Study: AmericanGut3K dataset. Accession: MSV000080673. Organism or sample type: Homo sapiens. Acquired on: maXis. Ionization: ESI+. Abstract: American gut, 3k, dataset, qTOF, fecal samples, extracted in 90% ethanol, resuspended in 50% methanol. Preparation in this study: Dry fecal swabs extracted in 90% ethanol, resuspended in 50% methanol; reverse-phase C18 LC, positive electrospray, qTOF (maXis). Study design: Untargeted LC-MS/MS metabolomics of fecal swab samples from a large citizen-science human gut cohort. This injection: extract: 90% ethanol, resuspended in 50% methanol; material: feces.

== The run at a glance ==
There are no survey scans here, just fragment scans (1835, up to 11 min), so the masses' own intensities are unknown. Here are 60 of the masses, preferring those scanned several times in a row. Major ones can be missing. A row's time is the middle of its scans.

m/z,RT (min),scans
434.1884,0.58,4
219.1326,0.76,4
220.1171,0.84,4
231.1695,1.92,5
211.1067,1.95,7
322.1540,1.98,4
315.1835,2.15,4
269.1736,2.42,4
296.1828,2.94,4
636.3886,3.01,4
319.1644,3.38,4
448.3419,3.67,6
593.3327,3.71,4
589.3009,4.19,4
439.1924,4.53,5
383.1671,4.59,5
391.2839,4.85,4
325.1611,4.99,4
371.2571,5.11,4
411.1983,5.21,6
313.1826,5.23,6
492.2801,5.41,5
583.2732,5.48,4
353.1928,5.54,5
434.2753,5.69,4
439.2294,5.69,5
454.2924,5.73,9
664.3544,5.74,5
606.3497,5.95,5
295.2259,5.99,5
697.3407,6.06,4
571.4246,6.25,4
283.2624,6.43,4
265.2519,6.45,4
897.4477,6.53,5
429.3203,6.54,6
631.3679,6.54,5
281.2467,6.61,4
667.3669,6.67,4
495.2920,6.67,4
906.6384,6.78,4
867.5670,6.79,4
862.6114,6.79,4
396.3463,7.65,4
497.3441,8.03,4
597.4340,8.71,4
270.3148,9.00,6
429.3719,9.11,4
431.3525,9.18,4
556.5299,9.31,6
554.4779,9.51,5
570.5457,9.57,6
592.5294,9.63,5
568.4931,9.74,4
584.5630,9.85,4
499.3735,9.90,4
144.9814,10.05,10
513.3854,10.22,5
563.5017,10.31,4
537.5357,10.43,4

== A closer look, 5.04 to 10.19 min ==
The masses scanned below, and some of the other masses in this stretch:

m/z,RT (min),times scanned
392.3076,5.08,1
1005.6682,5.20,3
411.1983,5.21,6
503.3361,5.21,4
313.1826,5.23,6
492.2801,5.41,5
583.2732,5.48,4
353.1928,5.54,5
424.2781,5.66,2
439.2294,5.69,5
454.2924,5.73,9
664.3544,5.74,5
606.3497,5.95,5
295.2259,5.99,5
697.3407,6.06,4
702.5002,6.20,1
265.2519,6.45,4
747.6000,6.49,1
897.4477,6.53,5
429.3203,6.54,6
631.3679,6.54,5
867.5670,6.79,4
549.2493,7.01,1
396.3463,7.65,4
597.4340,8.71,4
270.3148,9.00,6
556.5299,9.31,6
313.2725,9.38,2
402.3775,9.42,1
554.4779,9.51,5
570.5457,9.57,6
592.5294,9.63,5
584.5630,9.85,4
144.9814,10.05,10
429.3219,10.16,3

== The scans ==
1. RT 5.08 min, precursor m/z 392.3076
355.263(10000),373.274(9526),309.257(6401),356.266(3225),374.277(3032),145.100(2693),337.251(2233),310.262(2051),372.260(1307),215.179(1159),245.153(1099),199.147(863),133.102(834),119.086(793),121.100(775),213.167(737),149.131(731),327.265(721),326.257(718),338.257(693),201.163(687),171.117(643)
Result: Small ions: 171.117 C13H15+, 145.100 C11H13+, 119.086 C9H11+.

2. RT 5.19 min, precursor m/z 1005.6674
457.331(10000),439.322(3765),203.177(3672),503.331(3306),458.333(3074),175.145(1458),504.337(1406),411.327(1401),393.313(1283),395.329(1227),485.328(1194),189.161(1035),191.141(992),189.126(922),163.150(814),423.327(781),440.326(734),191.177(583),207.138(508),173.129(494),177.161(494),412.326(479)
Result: Ion formula C60H93O12+; adduct and structure open.
Peak formulas, by exact mass:
  m/z 503.331 C37H43O+
  m/z 485.328 C30H45O5+
  m/z 457.331 C29H45O4+
  m/z 439.322 C29H43O3+
  m/z 423.327 C29H43O2+
  m/z 411.327 C28H43O2+
  m/z 395.329 C28H43O+
  m/z 393.313 C28H41O+
  m/z 207.138 C13H19O2+
  m/z 189.126 C13H17O+

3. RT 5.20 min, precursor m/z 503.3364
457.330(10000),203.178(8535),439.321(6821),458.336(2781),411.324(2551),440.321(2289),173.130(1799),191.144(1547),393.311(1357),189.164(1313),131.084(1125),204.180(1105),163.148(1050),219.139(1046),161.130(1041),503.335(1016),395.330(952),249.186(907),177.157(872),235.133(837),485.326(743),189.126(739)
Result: Likely Medicagenic acid, CC1(C)CCC2(C(=O)O)CCC3(C)C(=CCC4C5(C)CC(O)C(O)C(C)(C(=O)O)C5CCC43C)C2C1 or a close isomer (C30H46O6, [M+H]+).
Peak formulas, by exact mass:
  m/z 503.335 C30H47O6+ (precursor)
  m/z 485.326 C30H45O5+
  m/z 457.330 C29H45O4+
  m/z 439.321 C29H43O3+
  m/z 411.324 C28H43O2+
  m/z 395.330 C28H43O+
  m/z 235.133 C14H19O3+
  m/z 219.139 C14H19O2+
  m/z 203.178 C15H23+
  m/z 189.164 C14H21+
  m/z 189.126 C13H17O+
  m/z 163.148 C12H19+
Candidates for C30H46O6 [M+H]+, with the chance of each:
  0.48 Medicagenic acid, CC1(C)CCC2(C(=O)O)CCC3(C)C(=CCC4C5(C)CC(O)C(O)C(C)(C(=O)O)C5CCC43C)C2C1
  0.05 CC1CCC2(C(=O)O)CCC3(C(=O)O)C(=CCC4C5(C)CC(O)C(O)C(C)(C)C5CCC43C)C2C1C
  0.03 CC1CCC2(C(=O)O)CCC3(C)C(=CCC4C5(C)CC(O)C(O)C(C)(C(=O)O)C5CCC43C)C2C1C (in silico)
  0.44 something else

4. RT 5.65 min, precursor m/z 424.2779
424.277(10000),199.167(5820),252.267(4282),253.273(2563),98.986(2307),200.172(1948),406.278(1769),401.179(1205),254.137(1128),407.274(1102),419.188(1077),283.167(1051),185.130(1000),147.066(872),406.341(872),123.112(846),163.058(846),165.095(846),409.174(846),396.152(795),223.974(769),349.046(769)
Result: No confident match or formula.

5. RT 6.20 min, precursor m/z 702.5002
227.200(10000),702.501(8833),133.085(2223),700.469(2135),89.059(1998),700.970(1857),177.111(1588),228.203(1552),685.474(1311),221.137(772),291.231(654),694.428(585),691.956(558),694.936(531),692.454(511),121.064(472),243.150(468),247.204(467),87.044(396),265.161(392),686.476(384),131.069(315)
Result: Likely formula C34H68O13 ([M+NH4]+, ion C34H72NO13+).
Peak formulas, by exact mass:
  m/z 702.501 C34H72NO13+ (precursor)
  m/z 685.474 C34H69O13+
  m/z 291.231 C19H31O2+
  m/z 247.204 C17H27O+
  m/z 227.200 C14H27O2+
  m/z 221.137 C10H21O5+
  m/z 177.111 C8H17O4+
  m/z 133.085 C6H13O3+
  m/z 121.064 C8H9O+
  m/z 89.059 C4H9O2+
Candidates for C34H68O13 [M+NH4]+, with the chance of each:
  0.44 CCCCCCCCCCCC(=O)OCCOCCOCCOCCOCCOCCOCCOCCOCCOCCOCCO
  0.56 something else

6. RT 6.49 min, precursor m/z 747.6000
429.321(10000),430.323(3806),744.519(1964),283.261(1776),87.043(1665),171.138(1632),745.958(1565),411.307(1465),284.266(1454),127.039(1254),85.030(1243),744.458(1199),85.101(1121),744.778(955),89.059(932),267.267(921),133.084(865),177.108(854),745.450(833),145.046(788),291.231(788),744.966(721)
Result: Small ions: 89.059 C4H9O2+, 87.043 C4H7O2+, 85.101 C6H13+.

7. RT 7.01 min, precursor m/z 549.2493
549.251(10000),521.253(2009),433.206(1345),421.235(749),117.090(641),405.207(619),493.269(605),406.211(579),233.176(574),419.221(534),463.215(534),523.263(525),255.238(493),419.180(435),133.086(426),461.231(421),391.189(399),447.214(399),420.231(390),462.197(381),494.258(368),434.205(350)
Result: Best ion formula, uncertain: C33H33N4O4+.
Peak formulas, by exact mass:
  m/z 549.251 C33H33N4O4+ (precursor)
  m/z 521.253 C32H33N4O3+
  m/z 463.215 C31H29NO3+•
  m/z 461.231 C30H29N4O+
  m/z 434.205 C25H28N3O4+
  m/z 420.231 C30H30NO+
  m/z 406.211 C24H28N3O3+
  m/z 117.090 C6H13O2+

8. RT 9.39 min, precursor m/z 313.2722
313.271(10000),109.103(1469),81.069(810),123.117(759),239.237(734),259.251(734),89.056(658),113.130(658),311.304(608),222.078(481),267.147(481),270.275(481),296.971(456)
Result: Best ion formula, uncertain: C19H37O3+. A better scan would help confirm this.

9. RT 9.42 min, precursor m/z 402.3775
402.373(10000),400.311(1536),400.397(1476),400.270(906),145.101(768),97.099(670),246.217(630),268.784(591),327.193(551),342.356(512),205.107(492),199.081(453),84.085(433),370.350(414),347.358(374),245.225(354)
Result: Neutral losses: CH4O to 370.350, C2H4O2 to 342.356. Small ions: 145.101 C11H13+.

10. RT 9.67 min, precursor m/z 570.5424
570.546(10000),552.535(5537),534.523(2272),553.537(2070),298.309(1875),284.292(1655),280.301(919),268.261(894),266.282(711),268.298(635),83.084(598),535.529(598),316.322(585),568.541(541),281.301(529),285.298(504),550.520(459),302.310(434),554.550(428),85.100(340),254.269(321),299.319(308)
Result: [M+H]+ of Cer 35:0;O3, C35H71NO4.
Peak formulas, by exact mass:
  m/z 552.535 C35H70NO3+
  m/z 534.523 C35H68NO2+
  m/z 316.322 C19H42NO2+
  m/z 298.309 C19H40NO+
  m/z 280.301 C19H38N+
  m/z 268.298 C18H38N+
  m/z 266.282 C18H36N+
  m/z 85.100 C6H13+

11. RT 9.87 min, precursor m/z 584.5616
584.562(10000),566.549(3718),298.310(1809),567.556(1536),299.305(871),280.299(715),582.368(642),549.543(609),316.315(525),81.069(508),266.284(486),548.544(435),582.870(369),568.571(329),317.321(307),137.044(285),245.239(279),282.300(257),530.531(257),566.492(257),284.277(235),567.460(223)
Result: Ion formula C36H74NO4+; adduct and structure open.
Peak formulas, by exact mass:
  m/z 584.562 C36H74NO4+ (precursor)
  m/z 566.549 C36H72NO3+
  m/z 530.531 C36H68NO+
  m/z 317.321 C23H41+
  m/z 298.310 C19H40NO+
  m/z 280.299 C19H38N+
  m/z 266.284 C18H36N+
  m/z 81.069 C6H9+

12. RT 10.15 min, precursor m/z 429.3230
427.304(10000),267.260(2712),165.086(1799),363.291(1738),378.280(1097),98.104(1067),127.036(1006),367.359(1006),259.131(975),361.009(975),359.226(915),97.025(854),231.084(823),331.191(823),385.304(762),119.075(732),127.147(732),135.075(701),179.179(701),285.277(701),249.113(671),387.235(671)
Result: Best ion formula, uncertain: C24H45O6+. A better scan would help confirm this.

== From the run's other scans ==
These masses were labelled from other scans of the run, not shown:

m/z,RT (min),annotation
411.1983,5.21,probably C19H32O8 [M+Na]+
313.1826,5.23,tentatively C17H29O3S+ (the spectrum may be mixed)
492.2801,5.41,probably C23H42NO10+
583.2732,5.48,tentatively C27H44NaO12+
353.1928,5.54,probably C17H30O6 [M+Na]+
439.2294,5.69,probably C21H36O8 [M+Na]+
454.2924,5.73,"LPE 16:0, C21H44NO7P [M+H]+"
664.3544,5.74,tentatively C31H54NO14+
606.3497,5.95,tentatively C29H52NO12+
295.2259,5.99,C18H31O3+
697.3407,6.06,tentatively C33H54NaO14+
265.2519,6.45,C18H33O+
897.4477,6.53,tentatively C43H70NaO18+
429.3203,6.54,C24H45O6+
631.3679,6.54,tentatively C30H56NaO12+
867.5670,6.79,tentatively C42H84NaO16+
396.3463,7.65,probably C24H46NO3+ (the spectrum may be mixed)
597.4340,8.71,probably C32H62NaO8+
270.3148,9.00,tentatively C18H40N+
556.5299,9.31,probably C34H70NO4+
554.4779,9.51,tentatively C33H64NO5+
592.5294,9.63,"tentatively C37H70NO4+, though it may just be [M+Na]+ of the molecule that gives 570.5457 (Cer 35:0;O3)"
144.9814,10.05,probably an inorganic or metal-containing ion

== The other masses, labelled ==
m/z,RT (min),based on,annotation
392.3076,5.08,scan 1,no label
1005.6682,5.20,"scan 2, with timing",probably [2M+H]+ of the molecule that gives 503.3361 (likely Medicagenic acid or an isomer)
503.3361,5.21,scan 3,"likely Medicagenic acid or an isomer, C30H46O6 [M+H]+"
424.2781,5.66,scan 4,no label
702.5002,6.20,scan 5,probably C34H68O13 [M+NH4]+
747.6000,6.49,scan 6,no label
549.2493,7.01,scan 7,tentatively C33H33N4O4+
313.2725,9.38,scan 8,tentatively C19H37O3+
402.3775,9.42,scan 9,no label
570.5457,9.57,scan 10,"Cer 35:0;O3, C35H71NO4 [M+H]+"
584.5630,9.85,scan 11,C36H74NO4+
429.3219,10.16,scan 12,tentatively C24H45O6+

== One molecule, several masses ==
- At 5.21 min, 2 masses probably come from one molecule, likely Medicagenic acid or an isomer (C30H46O6): 503.3361 [M+H]+ and 1005.6682 [2M+H]+.